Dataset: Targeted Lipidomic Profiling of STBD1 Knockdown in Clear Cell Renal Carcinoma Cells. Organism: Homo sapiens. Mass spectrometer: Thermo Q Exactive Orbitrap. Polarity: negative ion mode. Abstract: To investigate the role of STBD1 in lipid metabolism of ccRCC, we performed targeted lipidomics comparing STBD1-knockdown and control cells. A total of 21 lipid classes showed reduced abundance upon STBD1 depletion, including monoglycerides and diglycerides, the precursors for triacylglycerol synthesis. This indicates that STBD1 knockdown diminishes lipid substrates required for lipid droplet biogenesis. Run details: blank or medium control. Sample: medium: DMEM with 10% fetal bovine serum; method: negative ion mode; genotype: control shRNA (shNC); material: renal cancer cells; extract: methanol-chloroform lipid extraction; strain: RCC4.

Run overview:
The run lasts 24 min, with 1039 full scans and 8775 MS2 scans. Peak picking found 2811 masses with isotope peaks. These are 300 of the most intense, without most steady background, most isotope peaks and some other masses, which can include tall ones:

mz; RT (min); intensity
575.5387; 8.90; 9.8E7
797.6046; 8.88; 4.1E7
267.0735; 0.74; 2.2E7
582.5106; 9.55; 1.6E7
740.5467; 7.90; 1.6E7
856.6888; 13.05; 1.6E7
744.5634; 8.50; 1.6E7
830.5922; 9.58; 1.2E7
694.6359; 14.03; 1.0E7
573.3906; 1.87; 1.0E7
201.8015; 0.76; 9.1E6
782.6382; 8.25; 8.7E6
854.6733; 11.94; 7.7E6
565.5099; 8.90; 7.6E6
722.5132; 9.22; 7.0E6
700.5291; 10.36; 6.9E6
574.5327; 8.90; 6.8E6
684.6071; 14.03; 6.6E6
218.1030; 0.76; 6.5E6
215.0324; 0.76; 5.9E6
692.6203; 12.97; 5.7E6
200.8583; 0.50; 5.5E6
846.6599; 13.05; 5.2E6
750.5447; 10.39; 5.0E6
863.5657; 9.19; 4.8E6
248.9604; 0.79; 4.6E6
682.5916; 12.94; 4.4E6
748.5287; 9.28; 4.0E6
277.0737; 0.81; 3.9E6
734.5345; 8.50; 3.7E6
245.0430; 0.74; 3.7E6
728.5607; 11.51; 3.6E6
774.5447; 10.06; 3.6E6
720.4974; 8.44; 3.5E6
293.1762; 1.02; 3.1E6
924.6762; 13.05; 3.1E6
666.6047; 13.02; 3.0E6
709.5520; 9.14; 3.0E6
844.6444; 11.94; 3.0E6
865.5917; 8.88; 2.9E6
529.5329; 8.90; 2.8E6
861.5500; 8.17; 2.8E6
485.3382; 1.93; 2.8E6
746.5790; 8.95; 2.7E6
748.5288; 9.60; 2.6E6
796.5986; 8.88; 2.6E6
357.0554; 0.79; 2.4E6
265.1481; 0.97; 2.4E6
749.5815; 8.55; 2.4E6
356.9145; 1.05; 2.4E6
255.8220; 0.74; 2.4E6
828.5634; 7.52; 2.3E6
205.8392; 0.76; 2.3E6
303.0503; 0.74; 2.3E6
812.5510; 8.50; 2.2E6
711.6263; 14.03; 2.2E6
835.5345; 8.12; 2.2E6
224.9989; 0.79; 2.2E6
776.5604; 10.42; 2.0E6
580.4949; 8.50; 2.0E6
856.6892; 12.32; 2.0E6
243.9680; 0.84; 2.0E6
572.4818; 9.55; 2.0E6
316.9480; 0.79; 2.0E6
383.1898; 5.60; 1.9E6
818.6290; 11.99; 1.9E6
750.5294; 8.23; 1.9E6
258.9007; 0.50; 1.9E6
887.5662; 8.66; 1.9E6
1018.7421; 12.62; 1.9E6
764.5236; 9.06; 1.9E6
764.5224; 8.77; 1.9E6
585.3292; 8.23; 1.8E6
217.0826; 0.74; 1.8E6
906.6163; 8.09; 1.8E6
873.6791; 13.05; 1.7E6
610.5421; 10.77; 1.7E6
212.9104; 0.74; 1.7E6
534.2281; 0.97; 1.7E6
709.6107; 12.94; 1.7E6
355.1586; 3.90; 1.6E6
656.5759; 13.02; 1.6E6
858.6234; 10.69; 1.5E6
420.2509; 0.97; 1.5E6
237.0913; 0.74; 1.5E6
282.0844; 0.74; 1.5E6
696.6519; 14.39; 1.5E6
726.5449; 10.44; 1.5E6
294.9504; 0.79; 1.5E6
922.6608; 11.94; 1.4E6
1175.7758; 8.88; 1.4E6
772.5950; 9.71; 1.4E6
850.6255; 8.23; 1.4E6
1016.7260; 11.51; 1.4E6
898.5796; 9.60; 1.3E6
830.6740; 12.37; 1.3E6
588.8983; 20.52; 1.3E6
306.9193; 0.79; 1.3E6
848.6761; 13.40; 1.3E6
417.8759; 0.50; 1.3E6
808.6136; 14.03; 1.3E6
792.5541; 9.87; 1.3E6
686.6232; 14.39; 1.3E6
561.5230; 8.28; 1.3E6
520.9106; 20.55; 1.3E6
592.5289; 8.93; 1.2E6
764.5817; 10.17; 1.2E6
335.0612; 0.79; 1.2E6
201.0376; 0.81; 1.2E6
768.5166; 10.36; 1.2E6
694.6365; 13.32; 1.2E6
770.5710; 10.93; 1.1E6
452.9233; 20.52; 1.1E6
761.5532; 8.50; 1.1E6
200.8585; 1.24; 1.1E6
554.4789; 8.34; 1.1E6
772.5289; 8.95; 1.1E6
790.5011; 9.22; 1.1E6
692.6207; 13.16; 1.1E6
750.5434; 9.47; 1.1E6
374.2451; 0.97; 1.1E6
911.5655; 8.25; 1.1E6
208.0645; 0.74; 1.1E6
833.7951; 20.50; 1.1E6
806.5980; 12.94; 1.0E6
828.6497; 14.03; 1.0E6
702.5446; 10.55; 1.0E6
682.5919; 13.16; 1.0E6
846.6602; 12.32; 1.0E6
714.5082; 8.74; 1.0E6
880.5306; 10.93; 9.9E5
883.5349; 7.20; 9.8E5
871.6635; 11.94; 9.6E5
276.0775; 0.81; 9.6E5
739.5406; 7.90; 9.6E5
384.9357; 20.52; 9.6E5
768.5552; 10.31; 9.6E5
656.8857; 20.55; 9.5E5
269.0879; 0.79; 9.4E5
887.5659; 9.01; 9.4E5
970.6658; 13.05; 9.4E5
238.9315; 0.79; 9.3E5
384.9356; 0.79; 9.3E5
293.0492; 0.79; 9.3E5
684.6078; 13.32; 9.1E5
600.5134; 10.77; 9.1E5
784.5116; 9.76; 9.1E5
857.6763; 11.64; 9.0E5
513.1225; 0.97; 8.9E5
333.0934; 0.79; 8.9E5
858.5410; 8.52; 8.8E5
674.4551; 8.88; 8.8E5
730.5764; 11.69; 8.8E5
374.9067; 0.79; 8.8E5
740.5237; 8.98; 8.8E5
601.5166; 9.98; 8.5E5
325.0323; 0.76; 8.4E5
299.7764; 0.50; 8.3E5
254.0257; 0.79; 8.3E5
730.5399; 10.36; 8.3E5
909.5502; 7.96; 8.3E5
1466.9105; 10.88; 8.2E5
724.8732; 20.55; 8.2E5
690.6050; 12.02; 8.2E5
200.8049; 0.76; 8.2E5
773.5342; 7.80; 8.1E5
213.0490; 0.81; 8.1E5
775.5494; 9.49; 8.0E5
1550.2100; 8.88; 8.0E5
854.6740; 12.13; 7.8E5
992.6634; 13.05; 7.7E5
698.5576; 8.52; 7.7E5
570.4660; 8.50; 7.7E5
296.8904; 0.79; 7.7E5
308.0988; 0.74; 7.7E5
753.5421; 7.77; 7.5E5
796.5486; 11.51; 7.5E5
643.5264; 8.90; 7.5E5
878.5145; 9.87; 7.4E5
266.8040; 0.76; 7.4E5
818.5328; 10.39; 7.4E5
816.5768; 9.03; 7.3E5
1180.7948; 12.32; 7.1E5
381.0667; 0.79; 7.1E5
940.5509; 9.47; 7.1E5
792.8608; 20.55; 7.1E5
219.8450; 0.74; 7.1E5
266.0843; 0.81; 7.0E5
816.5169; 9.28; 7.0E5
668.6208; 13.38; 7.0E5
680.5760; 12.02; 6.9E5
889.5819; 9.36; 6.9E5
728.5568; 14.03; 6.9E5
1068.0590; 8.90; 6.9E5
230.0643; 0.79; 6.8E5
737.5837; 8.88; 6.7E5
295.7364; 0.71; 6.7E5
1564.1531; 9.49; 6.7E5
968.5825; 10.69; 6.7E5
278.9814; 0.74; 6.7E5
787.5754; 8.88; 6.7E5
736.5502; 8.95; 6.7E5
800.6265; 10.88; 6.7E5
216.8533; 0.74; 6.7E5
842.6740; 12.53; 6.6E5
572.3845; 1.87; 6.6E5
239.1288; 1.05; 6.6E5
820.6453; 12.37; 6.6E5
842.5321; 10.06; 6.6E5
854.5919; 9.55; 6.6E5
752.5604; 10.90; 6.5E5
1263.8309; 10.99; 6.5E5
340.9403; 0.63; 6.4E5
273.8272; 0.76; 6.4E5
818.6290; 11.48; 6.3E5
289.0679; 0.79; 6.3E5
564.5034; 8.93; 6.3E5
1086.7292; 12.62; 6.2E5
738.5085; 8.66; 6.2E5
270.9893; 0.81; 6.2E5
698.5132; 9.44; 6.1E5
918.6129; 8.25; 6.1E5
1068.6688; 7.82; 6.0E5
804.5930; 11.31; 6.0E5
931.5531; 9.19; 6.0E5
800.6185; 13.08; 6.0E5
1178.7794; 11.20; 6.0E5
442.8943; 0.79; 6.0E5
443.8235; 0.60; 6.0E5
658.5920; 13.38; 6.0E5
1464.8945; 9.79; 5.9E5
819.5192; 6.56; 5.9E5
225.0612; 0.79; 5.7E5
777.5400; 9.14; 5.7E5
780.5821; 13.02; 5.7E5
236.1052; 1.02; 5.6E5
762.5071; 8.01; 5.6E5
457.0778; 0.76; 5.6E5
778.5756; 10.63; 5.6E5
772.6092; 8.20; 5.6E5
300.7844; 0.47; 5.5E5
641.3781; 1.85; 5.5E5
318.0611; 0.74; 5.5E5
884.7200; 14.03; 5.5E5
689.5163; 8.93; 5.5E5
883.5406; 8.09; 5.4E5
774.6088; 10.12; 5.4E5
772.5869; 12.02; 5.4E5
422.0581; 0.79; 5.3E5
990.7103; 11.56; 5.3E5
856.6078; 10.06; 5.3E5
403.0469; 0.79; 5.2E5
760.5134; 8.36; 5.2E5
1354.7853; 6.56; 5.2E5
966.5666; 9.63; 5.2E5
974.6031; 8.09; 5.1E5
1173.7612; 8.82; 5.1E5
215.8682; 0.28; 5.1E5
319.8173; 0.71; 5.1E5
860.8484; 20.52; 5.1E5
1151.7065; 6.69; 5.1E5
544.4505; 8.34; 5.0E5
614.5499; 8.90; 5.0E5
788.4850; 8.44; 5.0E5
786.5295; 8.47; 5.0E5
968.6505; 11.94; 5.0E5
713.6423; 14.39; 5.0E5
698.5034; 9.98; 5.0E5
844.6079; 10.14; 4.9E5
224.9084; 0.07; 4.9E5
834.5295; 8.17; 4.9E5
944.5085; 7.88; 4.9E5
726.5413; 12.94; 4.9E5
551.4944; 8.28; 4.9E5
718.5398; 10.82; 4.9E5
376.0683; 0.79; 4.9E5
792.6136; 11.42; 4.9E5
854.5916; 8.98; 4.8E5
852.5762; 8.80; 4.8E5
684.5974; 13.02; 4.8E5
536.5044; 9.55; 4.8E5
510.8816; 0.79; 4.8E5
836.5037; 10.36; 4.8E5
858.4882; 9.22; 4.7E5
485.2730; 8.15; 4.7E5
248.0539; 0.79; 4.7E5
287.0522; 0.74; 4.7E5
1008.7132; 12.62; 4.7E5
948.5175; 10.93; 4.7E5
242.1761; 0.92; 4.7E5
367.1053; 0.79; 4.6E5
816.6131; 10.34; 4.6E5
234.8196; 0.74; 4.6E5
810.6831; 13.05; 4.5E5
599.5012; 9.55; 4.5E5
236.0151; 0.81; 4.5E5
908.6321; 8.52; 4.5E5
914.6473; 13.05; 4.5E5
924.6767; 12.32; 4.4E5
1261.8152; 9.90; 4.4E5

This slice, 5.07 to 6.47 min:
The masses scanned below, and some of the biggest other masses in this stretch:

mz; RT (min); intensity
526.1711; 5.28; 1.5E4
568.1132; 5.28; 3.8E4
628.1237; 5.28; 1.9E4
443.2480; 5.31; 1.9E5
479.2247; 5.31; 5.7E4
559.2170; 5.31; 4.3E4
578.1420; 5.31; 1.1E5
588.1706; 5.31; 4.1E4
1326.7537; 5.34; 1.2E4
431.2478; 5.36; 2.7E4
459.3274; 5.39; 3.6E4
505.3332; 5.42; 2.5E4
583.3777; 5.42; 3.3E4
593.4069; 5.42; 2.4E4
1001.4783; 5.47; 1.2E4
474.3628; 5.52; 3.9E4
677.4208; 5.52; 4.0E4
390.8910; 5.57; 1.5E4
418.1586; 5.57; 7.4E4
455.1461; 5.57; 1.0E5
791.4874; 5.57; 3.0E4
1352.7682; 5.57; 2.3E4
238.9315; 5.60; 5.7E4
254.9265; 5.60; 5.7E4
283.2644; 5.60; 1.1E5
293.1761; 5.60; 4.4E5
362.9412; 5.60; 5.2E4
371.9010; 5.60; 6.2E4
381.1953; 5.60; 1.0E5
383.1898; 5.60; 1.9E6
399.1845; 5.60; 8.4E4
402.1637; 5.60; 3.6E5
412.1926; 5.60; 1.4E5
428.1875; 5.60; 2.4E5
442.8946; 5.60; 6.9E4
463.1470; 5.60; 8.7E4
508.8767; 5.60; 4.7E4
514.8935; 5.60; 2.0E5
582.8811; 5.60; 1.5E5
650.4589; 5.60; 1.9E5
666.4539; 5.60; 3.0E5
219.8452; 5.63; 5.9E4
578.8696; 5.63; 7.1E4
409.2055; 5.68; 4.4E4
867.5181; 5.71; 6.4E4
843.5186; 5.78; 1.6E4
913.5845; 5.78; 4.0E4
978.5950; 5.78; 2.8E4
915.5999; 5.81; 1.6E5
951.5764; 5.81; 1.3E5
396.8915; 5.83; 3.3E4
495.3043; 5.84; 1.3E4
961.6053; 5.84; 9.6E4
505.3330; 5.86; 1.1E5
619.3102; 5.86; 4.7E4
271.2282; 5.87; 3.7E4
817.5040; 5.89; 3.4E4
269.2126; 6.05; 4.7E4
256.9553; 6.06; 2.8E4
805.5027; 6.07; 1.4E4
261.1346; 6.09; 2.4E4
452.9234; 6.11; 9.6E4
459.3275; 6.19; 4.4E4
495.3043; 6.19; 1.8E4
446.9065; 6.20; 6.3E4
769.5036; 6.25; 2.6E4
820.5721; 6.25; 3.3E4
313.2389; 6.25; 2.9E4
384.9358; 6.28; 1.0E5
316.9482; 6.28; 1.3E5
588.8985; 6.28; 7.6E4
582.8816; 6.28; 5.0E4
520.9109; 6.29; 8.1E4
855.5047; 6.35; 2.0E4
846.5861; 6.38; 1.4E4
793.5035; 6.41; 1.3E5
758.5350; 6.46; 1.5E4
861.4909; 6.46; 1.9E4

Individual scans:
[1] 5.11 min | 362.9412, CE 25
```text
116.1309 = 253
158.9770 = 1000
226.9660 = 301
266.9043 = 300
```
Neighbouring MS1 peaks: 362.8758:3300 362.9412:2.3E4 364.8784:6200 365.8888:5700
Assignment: Likely inorganic or metal-containing ion. (p = 0.65)

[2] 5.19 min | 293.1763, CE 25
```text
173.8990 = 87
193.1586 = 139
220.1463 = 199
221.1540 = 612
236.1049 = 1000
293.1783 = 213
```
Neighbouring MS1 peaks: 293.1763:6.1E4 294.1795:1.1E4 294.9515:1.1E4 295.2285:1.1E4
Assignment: Ion C17H25O4-, likely [M-H]- of C17H26O4; structure open. (p = 0.99).
Peak formulas, by exact mass: 220.1463 C14H20O2-•; 221.1540 C14H21O2- (C3H4O2 lost); 236.1049 C13H16O4-•; 293.1783 C17H25O4- (precursor)
Candidates for C17H26O4 [M-H]-, with the chance of each: 0.05 CC(C)(C)C1=CC(O)(CCC(=O)O)C=C(C(C)(C)C)C1=O; 0.04 CCOC(=O)C1=CC(O)(C(C)(C)C)C(=O)C(C(C)(C)C)=C1; 0.04 CCOC(=O)c1cc(O)c(C(C)(C)C)c(C(C)(C)C)c1O (in silico); 0.87 something else

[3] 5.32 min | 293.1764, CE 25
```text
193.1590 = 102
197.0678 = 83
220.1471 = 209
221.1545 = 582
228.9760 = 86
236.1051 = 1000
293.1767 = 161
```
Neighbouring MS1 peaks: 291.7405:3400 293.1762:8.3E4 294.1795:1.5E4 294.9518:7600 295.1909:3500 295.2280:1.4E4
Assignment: Ion C17H25O4-, likely [M-H]- of C17H26O4; structure open. (p = 0.97).
Peak formulas, by exact mass: 193.1590 C13H21O-; 220.1471 C14H20O2-•; 221.1545 C14H21O2- (C3H4O2 lost); 236.1051 C13H16O4-•; 293.1767 C17H25O4- (precursor)
Candidates for C17H26O4 [M-H]-, with the chance of each: 0.36 CC(C)(C)C1=CC(O)(CCC(=O)O)C=C(C(C)(C)C)C1=O; 0.04 CCOC(=O)C1=CC(O)(C(C)(C)C)C(=O)C(C(C)(C)C)=C1; 0.04 (3,5-ditert-butyl-4-hydroxyphenyl) 3-hydroxypropanoate, CC(C)(C)c1cc(OC(=O)CCO)cc(C(C)(C)C)c1O; 0.56 something else

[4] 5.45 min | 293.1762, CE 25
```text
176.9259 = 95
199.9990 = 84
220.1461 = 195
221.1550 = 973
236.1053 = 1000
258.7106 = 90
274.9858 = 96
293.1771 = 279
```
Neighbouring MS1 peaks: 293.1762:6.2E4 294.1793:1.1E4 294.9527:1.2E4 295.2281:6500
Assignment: Ion C17H25O4-, likely [M-H]- of C17H26O4; structure open. (p = 0.97).
Peak formulas, by exact mass: 220.1461 C14H20O2-•; 221.1550 C14H21O2- (C3H4O2 lost); 236.1053 C13H16O4-•; 293.1771 C17H25O4- (precursor)
Candidates for C17H26O4 [M-H]-, with the chance of each: 0.36 CC(C)(C)C1=CC(O)(CCC(=O)O)C=C(C(C)(C)C)C1=O; 0.04 CCOC(=O)C1=CC(O)(C(C)(C)C)C(=O)C(C(C)(C)C)=C1; 0.04 (3,5-ditert-butyl-4-hydroxyphenyl) 3-hydroxypropanoate, CC(C)(C)c1cc(OC(=O)CCO)cc(C(C)(C)C)c1O; 0.56 something else

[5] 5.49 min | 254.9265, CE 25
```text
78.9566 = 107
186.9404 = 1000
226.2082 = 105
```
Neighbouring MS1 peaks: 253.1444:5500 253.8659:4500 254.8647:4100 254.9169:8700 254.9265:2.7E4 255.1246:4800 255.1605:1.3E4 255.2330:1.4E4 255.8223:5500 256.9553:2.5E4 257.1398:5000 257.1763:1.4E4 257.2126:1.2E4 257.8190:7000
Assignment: Likely inorganic or metal-containing ion. This scan alone may not settle the call. (p = 0.78) The spectrum may be mixed.

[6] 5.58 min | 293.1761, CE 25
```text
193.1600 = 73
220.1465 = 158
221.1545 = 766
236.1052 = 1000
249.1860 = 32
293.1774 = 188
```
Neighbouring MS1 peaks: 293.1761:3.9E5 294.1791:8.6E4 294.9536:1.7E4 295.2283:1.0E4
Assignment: The ion is C17H25O4-. (p = 1.00).
Peak formulas, by exact mass: 193.1600 C13H21O-; 220.1465 C14H20O2-•; 221.1545 C14H21O2- (C3H4O2 lost); 236.1052 C13H16O4-•; 293.1774 C17H25O4- (precursor)

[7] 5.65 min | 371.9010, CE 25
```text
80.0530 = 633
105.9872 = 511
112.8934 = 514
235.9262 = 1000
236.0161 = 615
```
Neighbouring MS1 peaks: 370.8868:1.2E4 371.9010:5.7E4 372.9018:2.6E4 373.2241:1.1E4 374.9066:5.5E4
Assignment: Likely inorganic or metal-containing ion. (p = 0.65)

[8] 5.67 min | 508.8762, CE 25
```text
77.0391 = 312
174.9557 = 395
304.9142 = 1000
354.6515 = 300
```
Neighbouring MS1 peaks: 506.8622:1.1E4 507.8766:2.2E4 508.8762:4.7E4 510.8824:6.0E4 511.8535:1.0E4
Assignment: Likely inorganic or metal-containing ion. (p = 0.65)

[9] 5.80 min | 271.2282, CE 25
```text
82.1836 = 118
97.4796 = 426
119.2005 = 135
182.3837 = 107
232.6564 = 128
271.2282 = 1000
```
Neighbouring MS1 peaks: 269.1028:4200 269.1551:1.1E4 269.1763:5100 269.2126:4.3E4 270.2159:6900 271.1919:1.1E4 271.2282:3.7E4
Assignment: Tentative composition C16H31O3-. This scan alone may not settle the call.

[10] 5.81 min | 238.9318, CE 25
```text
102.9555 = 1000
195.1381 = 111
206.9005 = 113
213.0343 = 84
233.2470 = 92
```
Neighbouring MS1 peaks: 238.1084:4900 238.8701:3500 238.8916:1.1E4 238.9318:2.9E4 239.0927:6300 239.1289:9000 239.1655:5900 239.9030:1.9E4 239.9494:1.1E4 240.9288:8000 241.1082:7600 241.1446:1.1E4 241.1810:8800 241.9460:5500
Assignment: Likely inorganic or metal-containing ion. This scan alone may not settle the call. (p = 0.78) The spectrum may be mixed.

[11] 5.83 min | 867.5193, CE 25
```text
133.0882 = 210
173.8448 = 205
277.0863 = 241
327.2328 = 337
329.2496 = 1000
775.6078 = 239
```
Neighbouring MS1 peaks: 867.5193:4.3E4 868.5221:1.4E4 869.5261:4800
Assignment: The ion is C50H76O10P-. This scan alone may not settle the call.

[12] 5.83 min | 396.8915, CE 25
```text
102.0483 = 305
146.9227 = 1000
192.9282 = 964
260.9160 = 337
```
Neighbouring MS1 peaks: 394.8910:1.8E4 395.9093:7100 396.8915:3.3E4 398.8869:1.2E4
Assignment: Likely inorganic or metal-containing ion. (p = 0.80)

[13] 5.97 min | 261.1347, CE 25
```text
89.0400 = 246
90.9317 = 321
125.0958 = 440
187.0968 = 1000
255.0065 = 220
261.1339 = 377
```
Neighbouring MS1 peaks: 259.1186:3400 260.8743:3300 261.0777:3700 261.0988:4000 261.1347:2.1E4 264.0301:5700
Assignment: Tentative composition C12H21O6-. (p = 0.88).
Peak formulas, by exact mass: 89.0400 C7H5-; 187.0968 C9H15O4- (C3H6O2 lost); 261.1339 C12H21O6- (precursor)

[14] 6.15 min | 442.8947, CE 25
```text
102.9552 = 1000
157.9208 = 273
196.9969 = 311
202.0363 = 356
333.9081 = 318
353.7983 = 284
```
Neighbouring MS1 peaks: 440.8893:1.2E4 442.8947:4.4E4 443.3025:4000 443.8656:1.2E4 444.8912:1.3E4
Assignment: Likely inorganic or metal-containing ion. (p = 0.65)

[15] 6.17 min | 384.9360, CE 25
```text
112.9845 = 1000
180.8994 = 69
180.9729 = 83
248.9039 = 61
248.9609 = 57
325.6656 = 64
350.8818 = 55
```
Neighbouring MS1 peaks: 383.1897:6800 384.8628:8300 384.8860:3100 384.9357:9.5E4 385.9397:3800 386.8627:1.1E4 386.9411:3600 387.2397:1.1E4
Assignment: Reads as salt cluster ion (C6O6F9Na2-). (p = 0.96)

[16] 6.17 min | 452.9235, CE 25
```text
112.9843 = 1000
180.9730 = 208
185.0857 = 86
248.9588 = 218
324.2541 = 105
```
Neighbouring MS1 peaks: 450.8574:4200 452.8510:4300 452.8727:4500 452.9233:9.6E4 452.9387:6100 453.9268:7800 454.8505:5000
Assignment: Reads as salt cluster ion (C7H7O14Na6-). (p = 0.91)

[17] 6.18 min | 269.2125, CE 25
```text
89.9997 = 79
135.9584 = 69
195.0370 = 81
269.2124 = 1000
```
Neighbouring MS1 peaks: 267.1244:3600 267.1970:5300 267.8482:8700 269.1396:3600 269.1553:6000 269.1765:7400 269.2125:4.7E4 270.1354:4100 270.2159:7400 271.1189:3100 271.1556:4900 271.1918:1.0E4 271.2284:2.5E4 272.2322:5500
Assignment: The ion is C16H29O3-. This scan alone may not settle the call.

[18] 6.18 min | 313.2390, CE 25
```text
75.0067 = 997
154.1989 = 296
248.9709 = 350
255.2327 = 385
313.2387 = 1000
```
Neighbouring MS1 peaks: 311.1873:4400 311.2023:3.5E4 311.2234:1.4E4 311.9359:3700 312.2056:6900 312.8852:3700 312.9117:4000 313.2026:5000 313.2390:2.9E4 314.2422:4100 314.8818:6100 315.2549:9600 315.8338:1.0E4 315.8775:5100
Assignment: Tentative composition C18H33O4-.

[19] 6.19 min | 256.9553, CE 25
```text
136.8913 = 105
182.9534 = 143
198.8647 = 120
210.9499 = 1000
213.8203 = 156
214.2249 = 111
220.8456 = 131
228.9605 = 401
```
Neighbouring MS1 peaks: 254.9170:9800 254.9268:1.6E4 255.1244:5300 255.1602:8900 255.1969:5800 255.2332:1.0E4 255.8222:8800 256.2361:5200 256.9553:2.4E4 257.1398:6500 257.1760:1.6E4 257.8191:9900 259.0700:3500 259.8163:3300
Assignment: Likely inorganic or metal-containing ion. (p = 0.80)

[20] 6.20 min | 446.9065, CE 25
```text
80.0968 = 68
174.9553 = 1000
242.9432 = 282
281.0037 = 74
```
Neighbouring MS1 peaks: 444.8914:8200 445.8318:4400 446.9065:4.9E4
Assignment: Likely inorganic or metal-containing ion. (p = 0.65)

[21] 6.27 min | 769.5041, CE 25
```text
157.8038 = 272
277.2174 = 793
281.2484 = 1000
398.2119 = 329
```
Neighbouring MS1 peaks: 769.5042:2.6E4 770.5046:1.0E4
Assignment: Ion C42H74O10P-, likely [M-H]- of C42H75O10P; structure open. (p = 0.87). Class: Glycerophospholipids. This scan alone may not settle the call.
Peak formulas, by exact mass: 277.2174 C18H29O2-; 281.2484 C18H33O2-

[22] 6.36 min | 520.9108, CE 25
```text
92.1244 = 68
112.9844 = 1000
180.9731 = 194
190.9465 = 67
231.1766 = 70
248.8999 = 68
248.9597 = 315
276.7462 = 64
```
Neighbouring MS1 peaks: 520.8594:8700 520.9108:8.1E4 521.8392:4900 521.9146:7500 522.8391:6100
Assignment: Likely inorganic or metal-containing ion. (p = 0.80)

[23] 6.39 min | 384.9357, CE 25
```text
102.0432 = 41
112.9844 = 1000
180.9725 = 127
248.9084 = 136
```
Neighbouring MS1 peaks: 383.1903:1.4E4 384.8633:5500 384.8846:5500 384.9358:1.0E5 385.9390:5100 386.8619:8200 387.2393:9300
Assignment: Reads as salt cluster ion (C6O6F9Na2-). (p = 0.94)

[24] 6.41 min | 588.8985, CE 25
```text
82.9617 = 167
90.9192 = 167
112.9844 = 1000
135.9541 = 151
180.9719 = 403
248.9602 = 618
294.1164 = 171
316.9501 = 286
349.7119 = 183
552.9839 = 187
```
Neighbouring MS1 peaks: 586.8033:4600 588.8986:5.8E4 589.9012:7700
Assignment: Likely inorganic or metal-containing ion. (p = 0.80)

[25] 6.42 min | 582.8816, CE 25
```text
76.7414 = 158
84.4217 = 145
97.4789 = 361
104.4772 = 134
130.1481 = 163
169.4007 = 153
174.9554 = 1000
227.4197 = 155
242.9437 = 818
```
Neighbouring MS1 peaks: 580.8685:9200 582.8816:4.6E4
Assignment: Likely inorganic or metal-containing ion. This scan alone may not settle the call. (p = 0.78)

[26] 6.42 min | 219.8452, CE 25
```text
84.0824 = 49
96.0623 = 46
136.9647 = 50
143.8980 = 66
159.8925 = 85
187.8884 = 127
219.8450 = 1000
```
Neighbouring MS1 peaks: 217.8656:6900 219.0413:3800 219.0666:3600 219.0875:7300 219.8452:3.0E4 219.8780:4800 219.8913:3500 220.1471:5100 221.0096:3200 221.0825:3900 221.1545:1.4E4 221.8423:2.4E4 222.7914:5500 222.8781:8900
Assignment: Likely inorganic or metal-containing ion. (p = 0.65)

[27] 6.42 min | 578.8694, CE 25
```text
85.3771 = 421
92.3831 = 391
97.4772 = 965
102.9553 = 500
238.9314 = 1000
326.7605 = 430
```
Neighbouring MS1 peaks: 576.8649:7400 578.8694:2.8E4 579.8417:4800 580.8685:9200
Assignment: Reads as salt cluster ion (C8H8O16ClNa8-). This scan alone may not settle the call. (p = 0.72)

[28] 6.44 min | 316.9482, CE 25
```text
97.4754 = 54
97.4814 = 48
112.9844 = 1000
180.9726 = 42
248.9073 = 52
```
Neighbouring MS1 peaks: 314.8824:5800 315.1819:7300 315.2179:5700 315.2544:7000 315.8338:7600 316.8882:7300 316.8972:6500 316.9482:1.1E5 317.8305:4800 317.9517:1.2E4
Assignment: Likely inorganic or metal-containing ion. (p = 0.80)

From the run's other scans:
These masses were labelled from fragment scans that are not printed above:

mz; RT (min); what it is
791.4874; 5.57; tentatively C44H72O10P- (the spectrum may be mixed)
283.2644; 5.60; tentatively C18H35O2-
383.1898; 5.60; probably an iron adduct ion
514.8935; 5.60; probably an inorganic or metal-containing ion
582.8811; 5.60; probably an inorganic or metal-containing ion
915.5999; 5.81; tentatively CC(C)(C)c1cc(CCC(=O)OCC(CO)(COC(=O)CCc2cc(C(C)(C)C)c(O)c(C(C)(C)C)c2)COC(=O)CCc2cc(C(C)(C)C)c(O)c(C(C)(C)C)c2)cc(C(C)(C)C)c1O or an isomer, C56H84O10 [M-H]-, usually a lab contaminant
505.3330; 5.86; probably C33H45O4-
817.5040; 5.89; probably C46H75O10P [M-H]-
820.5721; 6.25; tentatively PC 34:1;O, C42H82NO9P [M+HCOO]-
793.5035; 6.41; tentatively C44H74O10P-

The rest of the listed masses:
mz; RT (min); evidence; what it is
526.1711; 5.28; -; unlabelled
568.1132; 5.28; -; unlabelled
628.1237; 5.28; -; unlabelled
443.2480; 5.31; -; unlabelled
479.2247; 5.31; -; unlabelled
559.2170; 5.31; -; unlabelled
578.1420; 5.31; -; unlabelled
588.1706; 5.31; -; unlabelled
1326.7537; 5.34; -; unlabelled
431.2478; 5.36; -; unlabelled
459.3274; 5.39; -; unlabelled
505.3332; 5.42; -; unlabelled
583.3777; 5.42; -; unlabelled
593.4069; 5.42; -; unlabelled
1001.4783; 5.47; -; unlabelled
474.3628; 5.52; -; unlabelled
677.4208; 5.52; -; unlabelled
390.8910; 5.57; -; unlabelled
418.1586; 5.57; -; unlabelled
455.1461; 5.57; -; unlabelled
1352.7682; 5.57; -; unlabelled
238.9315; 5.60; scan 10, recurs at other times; probably an inorganic or metal-containing ion (perhaps background, or a peak's tail)
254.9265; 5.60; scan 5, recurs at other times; probably an inorganic or metal-containing ion (perhaps background, or a peak's tail)
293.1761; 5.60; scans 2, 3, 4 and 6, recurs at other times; probably C17H26O4 [M-H]- (perhaps background, or a peak's tail)
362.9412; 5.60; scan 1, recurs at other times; probably an inorganic or metal-containing ion (perhaps background, or a peak's tail)
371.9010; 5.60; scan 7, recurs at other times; probably an inorganic or metal-containing ion (perhaps background, or a peak's tail)
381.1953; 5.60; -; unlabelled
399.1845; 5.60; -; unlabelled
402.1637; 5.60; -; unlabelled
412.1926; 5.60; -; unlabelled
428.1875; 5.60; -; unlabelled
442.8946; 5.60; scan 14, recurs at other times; probably an inorganic or metal-containing ion (perhaps background, or a peak's tail)
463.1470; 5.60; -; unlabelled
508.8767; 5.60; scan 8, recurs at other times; probably an inorganic or metal-containing ion (perhaps background, or a peak's tail)
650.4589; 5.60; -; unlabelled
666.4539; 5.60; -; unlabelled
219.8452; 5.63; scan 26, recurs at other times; probably an inorganic or metal-containing ion (perhaps background, or a peak's tail)
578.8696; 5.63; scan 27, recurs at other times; probably a salt cluster ion (perhaps background, or a peak's tail)
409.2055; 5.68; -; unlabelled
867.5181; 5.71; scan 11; probably C50H76O10P-
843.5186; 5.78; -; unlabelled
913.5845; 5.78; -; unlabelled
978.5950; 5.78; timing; probably [M+NO3]- of the molecule that gives 915.5999 (C56H84O10), usually a lab contaminant
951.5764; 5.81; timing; probably [M+Cl]- of the molecule that gives 915.5999 (C56H84O10), usually a lab contaminant
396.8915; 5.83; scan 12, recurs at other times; probably an inorganic or metal-containing ion (perhaps background, or a peak's tail)
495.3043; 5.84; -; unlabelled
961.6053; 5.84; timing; probably [M+HCOO]- of the molecule that gives 915.5999 (C56H84O10), usually a lab contaminant
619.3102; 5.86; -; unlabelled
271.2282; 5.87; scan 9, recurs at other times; tentatively C16H31O3- (perhaps background, or a peak's tail)
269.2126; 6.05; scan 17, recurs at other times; probably C16H29O3- (perhaps background, or a peak's tail)
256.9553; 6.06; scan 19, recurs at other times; probably an inorganic or metal-containing ion (perhaps background, or a peak's tail)
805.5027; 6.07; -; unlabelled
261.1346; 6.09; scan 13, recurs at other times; tentatively C12H21O6- (perhaps background, or a peak's tail)
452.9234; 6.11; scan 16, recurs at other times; probably a salt cluster ion (perhaps background, or a peak's tail)
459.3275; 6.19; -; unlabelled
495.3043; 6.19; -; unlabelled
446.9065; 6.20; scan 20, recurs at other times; probably an inorganic or metal-containing ion (perhaps background, or a peak's tail)
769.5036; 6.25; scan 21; probably C42H75O10P [M-H]-
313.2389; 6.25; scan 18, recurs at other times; tentatively C18H33O4- (perhaps background, or a peak's tail)
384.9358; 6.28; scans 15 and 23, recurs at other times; probably a salt cluster ion (perhaps background, or a peak's tail)
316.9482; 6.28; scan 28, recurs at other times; probably an inorganic or metal-containing ion (perhaps background, or a peak's tail)
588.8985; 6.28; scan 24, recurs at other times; probably an inorganic or metal-containing ion (perhaps background, or a peak's tail)
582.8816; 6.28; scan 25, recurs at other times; probably an inorganic or metal-containing ion (perhaps background, or a peak's tail)
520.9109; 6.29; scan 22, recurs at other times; probably an inorganic or metal-containing ion (perhaps background, or a peak's tail)
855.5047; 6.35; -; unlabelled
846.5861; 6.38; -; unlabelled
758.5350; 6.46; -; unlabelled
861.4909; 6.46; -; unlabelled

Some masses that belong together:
- At 5.81 min, 4 masses probably come from one molecule, tentatively CC(C)(C)c1cc(CCC(=O)OCC(CO)(COC(=O)CCc2cc(C(C)(C)C)c(O)c(C(C)(C)C)c2)COC(=O)CCc2cc(C(C)(C)C)c(O)c(C(C)(C)C)c2)cc(C(C)(C)C)c1O or an isomer (C56H84O10), usually a lab contaminant: 915.5999 [M-H]-, 961.6053 [M+HCOO]-, 951.5764 [M+Cl]- and 978.5950 [M+NO3]-.